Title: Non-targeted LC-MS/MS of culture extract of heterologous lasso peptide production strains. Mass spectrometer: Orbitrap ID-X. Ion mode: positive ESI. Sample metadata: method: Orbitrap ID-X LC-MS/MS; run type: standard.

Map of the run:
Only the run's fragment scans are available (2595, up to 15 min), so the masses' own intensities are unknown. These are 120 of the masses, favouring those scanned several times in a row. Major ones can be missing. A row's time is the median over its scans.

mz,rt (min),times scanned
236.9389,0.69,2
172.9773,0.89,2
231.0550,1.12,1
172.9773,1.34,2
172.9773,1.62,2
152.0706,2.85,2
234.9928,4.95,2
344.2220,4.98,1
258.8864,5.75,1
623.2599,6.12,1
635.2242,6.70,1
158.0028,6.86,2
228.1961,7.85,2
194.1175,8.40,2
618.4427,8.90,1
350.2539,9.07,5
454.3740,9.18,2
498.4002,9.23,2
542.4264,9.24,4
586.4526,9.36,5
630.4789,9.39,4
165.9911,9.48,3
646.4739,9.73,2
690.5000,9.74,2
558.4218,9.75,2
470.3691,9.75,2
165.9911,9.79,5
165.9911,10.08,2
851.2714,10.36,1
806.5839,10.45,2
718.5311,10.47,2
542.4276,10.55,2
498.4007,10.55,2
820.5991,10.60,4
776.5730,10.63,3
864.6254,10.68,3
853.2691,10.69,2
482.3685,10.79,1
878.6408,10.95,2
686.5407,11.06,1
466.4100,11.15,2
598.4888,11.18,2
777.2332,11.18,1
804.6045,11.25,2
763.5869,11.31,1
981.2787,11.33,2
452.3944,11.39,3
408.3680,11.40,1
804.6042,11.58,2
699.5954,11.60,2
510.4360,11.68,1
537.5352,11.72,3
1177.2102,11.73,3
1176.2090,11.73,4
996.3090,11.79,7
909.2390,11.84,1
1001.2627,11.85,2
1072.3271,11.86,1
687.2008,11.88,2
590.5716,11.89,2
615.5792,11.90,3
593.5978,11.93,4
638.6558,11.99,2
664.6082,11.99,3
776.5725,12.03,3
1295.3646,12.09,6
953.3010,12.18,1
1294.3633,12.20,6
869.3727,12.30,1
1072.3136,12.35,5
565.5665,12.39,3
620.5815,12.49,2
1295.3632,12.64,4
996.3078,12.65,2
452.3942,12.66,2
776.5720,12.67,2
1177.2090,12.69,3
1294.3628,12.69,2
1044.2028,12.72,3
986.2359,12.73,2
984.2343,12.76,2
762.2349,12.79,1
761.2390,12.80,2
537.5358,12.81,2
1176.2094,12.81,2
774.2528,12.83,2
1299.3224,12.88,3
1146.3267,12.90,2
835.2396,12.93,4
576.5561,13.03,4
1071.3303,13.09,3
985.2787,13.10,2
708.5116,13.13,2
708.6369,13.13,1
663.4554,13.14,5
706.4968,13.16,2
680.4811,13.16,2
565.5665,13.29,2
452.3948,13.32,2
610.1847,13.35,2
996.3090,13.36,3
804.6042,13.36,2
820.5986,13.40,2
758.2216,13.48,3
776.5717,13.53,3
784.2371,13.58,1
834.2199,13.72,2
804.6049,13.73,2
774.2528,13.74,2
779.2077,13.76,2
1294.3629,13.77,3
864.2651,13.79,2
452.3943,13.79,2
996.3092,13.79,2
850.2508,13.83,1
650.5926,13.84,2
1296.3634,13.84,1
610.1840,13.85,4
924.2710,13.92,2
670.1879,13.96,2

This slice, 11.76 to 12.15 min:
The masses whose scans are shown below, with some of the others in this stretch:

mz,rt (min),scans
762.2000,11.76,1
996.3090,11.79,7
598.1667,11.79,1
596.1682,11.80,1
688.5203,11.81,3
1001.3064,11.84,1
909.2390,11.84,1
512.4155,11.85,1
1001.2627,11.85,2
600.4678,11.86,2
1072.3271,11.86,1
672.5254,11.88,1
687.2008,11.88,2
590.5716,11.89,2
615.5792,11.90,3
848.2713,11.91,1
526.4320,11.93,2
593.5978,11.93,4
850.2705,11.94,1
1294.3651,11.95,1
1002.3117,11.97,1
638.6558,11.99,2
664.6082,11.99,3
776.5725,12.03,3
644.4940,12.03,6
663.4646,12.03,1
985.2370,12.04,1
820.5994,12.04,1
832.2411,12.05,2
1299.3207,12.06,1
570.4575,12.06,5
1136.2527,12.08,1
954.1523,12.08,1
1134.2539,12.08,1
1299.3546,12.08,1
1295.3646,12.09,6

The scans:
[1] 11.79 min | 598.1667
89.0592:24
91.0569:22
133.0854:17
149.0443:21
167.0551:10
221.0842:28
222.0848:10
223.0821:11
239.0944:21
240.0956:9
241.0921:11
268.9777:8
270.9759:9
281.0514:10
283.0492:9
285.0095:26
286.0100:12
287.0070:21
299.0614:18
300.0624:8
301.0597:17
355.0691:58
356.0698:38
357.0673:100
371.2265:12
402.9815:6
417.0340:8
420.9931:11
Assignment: Small ions: 149.0443 C5H9O5+, 89.0592 C4H9O2+. Commonly read as 89.0592 (polyethylene glycol unit), though other structures fit. Formula: undetermined. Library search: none.

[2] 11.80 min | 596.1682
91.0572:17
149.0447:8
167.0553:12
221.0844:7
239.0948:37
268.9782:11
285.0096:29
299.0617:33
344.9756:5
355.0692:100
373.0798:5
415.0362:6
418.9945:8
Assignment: Likely siloxane background ion. Confidence 0.95.

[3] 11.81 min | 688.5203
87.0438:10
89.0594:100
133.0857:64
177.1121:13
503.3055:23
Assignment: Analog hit: Polidocanol | CCCCCCCCCCCCOCCOCCOCCOCCOCCOCCOCCOCCOCCO | [M+NH4]+ | delta +88.0524 | +C4H8O2. Ion C34H74NO12+, neutral C34H70O12. The formula is firmer than the structure.
Peak assignments: 503.3055: C22H47O12+ | 177.1121: C8H17O4+ | 89.0594: C4H9O2+ | 87.0438: C4H7O2+

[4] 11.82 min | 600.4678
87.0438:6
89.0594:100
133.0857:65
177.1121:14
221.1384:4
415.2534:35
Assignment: Likely Polidocanol, CCCCCCCCCCCCOCCOCCOCCOCCOCCOCCOCCOCCOCCO or a close isomer (C30H62O10, [M+NH4]+). Confidence 0.86. Likely class: Organooxygen compounds.
Peak assignments: 415.2534: C18H39O10+ | 221.1384: C10H21O5+ | 177.1121: C8H17O4+ | 89.0594: C4H9O2+ | 87.0438: C4H7O2+

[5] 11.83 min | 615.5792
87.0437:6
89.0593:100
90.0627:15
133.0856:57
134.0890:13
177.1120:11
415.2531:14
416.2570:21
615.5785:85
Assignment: Likely CCCCCCCCCCCCCCCCCC(=O)NCCNC(=O)CCCCCCCCCCCCCCCCC or a close isomer (C38H76N2O2, [M+Na]+). Confidence 0.71. Likely class: Fatty Acyls. This ion alone may not settle the call.
Peak assignments: 615.5785: C38H76N2NaO2+ precursor | 87.0437: C4H7O2+

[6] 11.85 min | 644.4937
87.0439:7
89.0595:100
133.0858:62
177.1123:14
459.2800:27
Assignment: Likely formula C32H66O11 ([M+NH4]+, ion C32H70NO11+). Confidence 0.90. Likely class: Organooxygen compounds.
Chance of each structure for C32H66O11 [M+NH4]+: 0.37 CCCCCCCCCCCCOCCOCCOCCOCCOCCOCCOCCOCCOCCOCCO | 0.06 CC(C)CC(C)CC(CC(C)C)OCCOCCOCCOCCOCCOCCOCCOCCOCCOCCO | 0.04 CCCCCCCCCCC(C)OCCOCCOCCOCCOCCOCCOCCOCCOCCOCCO (in silico) | 0.53 other
Peak assignments: 459.2800: C20H43O11+ | 177.1123: C8H17O4+ | 89.0595: C4H9O2+ | 87.0439: C4H7O2+

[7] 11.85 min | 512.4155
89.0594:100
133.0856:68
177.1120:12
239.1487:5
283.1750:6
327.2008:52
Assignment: Likely formula C26H54O8 ([M+NH4]+, ion C26H58NO8+). Confidence 0.96. Likely class: Organooxygen compounds.
Peak assignments: 327.2008: C14H31O8+ | 283.1750: C12H27O7+ | 239.1487: C10H23O6+ | 177.1120: C8H17O4+ | 89.0594: C4H9O2+

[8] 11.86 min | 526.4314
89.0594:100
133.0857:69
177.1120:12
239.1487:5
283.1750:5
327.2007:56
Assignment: Likely formula C27H56O8 ([M+NH4]+, ion C27H60NO8+). Confidence 0.99. Likely class: Organooxygen compounds.
Chance of each structure for C27H56O8 [M+NH4]+: 0.19 CCCCCCCCCCCCCOCCOCCOCCOCCOCCOCCOCCO | 0.10 CCCCCCCCCCCC(C)OCCOCCOCCOCCOCCOCCOCCO (in silico) | 0.71 other
Peak assignments: 327.2007: C14H31O8+ | 283.1750: C12H27O7+ | 239.1487: C10H23O6+

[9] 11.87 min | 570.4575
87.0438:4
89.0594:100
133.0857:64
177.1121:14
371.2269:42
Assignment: Likely formula C29H60O9 ([M+NH4]+, ion C29H64NO9+). Confidence 0.96. Likely class: Organooxygen compounds.
Chance of each structure for C29H60O9 [M+NH4]+: 0.26 CCCCCCCCCCCC(C)OCCOCCOCCOCCOCCOCCOCCOCCO | 0.14 CCCCCCCCCCCCCOCCOCCOCCOCCOCCOCCOCCOCCO | 0.04 CCCCCCCCCCC(CC)OCCOCCOCCOCCOCCOCCOCCOCCO (in silico) | 0.03 CCCCCCC(CCCCCC)OCCOCCOCCOCCOCCOCCOCCOCCO (in silico) | 0.53 other
Peak assignments: 371.2269: C16H35O9+ | 177.1121: C8H17O4+ | 89.0594: C4H9O2+ | 87.0438: C4H7O2+

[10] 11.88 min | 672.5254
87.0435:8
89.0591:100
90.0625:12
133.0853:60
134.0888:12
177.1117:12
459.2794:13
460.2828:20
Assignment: Likely formula C34H70O11 ([M+NH4]+, ion C34H74NO11+). Confidence 0.91. Likely class: Organooxygen compounds.
Chance of each structure for C34H70O11 [M+NH4]+: 0.28 CCCCCCCCCCCCCCOCCOCCOCCOCCOCCOCCOCCOCCOCCOCCO | 0.05 CCCCCCCCCCCCC(C)OCCOCCOCCOCCOCCOCCOCCOCCOCCOCCO (in silico) | 0.67 other
Peak assignments: 459.2794: C20H43O11+ | 177.1117: C8H17O4+ | 89.0591: C4H9O2+ | 87.0435: C4H7O2+

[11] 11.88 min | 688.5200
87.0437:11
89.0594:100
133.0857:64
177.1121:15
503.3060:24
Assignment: Likely formula C34H70O12 ([M+NH4]+, ion C34H74NO12+). Confidence 0.89. Likely class: Organooxygen compounds.
Chance of each structure for C34H70O12 [M+NH4]+: 0.36 CCCCCCCCCCCCOCCOCCOCCOCCOCCOCCOCCOCCOCCOCCOCCO | 0.04 CCCCCCCCCCC(C)OCCOCCOCCOCCOCCOCCOCCOCCOCCOCCOCCO (in silico) | 0.60 other
Peak assignments: 503.3060: C22H47O12+ | 177.1121: C8H17O4+ | 89.0594: C4H9O2+ | 87.0437: C4H7O2+

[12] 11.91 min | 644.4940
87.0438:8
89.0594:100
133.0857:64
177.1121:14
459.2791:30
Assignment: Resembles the [M+NH4]+ spectrum of Polidocanol (CCCCCCCCCCCCOCCOCCOCCOCCOCCOCCOCCOCCOCCO, m/z 600.4681); the precursor differs by +C2H4O. Likely C32H66O11, observed as [M+NH4]+. The formula is firmer than the structure.
Peak assignments: 459.2791: C20H43O11+ | 177.1121: C8H17O4+ | 89.0594: C4H9O2+ | 87.0438: C4H7O2+

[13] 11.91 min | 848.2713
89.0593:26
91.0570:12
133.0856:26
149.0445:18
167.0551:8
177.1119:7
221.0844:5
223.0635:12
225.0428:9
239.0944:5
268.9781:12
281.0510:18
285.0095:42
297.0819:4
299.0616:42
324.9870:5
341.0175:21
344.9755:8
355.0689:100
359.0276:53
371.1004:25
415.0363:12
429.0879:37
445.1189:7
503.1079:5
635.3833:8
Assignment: Small ions: 149.0445 C5H9O5+, 89.0593 C4H9O2+. Commonly read as 89.0593 (polyethylene glycol unit), though other structures fit. Formula: undetermined. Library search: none.

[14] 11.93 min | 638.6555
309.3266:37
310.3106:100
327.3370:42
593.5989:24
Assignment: Candidate ion formulas, none certain: C40H84N3O2+ 0.22. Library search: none.

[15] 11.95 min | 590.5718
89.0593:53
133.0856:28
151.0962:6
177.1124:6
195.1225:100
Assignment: Small ions: 151.0962 C6H15O4+, 89.0593 C4H9O2+. Commonly read as 89.0593 (polyethylene glycol unit), though other structures fit. Formula: undetermined. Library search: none.

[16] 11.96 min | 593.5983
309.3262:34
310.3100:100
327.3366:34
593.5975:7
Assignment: Appears at about the same time as scan 5, and together they fit one molecule, C38H76N2O2, as [M+Na]+ there and [M+H]+ here. That would make the ion C38H77N2O2+.
Peak assignments: 593.5975: C38H77N2O2+ precursor | 327.3366: C20H43N2O+ | 310.3100: C20H40NO+ | 309.3262: C20H41N2+

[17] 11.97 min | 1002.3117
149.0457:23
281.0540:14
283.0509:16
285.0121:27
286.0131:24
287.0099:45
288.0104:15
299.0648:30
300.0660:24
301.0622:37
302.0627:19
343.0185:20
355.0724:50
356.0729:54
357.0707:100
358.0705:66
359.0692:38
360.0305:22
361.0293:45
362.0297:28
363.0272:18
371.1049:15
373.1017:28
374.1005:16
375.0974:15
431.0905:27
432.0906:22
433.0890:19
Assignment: Small ions: 149.0457 C6H5N4O+. Formula: undetermined. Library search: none.

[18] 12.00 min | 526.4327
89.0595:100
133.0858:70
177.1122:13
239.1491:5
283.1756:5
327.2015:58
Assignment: Likely formula C27H56O8 ([M+NH4]+, ion C27H60NO8+). Confidence 0.99. Likely class: Organooxygen compounds.
Chance of each structure for C27H56O8 [M+NH4]+: 0.19 CCCCCCCCCCCCCOCCOCCOCCOCCOCCOCCOCCO | 0.10 CCCCCCCCCCCC(C)OCCOCCOCCOCCOCCOCCOCCO (in silico) | 0.71 other
Peak assignments: 327.2015: C14H31O8+ | 239.1491: C10H23O6+

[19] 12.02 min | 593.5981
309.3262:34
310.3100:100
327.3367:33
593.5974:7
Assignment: Appears at about the same time as scan 5, and together they fit one molecule, C38H76N2O2, as [M+Na]+ there and [M+H]+ here. Likely CCCCCCCCCCCCCCCCCC(=O)NCCNC(=O)CCCCCCCCCCCCCCCCC or a close isomer (C38H76N2O2, [M+H]+). Confidence 0.75. Likely class: Fatty Acyls.
Peak assignments: 593.5974: C38H77N2O2+ precursor | 327.3367: C20H43N2O+ | 310.3100: C20H40NO+ | 309.3262: C20H41N2+

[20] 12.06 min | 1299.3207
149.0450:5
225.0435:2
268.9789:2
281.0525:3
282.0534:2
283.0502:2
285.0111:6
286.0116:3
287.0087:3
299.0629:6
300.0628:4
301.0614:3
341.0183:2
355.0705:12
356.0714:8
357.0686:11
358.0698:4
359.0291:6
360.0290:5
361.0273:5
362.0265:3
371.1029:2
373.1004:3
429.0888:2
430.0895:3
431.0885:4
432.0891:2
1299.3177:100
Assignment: Small ions: 149.0450 C6H5N4O+. Formula: undetermined. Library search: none.

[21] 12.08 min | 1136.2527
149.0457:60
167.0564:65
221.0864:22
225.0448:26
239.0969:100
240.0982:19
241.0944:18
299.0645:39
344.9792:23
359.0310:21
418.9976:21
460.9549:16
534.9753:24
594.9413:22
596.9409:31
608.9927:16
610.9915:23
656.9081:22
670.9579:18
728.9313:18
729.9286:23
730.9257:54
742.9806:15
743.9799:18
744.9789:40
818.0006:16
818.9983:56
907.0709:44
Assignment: Small ions: 167.0564 C6H7N4O2+, 149.0457 C6H5N4O+. Formula: undetermined. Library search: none.

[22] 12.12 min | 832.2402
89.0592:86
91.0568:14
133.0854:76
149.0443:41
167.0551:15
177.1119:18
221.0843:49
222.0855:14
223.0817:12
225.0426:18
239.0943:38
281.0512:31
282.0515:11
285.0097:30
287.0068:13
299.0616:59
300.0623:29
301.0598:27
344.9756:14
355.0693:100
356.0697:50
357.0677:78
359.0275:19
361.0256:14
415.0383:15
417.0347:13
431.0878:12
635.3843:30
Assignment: Small ions: 149.0443 C5H9O5+, 89.0592 C4H9O2+. Commonly read as 89.0592 (polyethylene glycol unit), though other structures fit. Formula: undetermined. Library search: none.

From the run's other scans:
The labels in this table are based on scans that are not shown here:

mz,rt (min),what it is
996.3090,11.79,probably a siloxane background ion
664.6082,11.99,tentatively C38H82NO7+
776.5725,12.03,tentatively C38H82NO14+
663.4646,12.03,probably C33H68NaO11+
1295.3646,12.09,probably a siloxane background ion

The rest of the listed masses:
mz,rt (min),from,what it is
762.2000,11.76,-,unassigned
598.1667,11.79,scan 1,unassigned
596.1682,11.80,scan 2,probably a siloxane background ion
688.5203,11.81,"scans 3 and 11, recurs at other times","probably C34H70O12 [M+NH4]+ (perhaps background, or a peak's tail)"
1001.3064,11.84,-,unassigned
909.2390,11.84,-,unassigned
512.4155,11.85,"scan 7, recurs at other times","probably C26H54O8 [M+NH4]+ (perhaps background, or a peak's tail)"
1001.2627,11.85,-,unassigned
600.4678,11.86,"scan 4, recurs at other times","likely Polidocanol or an isomer, C30H62O10 [M+NH4]+, usually a lab contaminant (perhaps background, or a peak's tail)"
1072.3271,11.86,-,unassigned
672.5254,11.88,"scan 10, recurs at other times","probably C34H70O11 [M+NH4]+ (perhaps background, or a peak's tail)"
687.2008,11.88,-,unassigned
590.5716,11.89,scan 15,unassigned
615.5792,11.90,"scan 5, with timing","probably [M+Na]+ of the molecule that gives 593.5978 (C38H76N2O2), usually a lab contaminant"
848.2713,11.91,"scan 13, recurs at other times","unassigned (perhaps background, or a peak's tail)"
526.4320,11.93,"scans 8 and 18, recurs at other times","probably C27H56O8 [M+NH4]+ (perhaps background, or a peak's tail)"
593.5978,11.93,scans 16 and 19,"likely CCCCCCCCCCCCCCCCCC(=O)NCCNC(=O)CCCCCCCCCCCCCCCCC or an isomer, C38H76N2O2 [M+H]+, usually a lab contaminant"
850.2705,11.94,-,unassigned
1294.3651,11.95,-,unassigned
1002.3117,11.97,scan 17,unassigned
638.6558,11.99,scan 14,unassigned
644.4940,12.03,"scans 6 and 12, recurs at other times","probably C32H66O11 [M+NH4]+ (perhaps background, or a peak's tail)"
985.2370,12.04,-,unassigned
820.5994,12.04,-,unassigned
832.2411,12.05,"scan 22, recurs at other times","unassigned (perhaps background, or a peak's tail)"
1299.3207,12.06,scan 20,unassigned
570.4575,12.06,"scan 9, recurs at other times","probably C29H60O9 [M+NH4]+ (perhaps background, or a peak's tail)"
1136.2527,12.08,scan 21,unassigned
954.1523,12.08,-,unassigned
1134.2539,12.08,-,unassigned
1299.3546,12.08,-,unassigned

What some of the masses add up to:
- At 11.93 min, 2 masses probably come from one molecule, likely CCCCCCCCCCCCCCCCCC(=O)NCCNC(=O)CCCCCCCCCCCCCCCCC or an isomer (C38H76N2O2), usually a lab contaminant: 593.5978 [M+H]+ and 615.5792 [M+Na]+.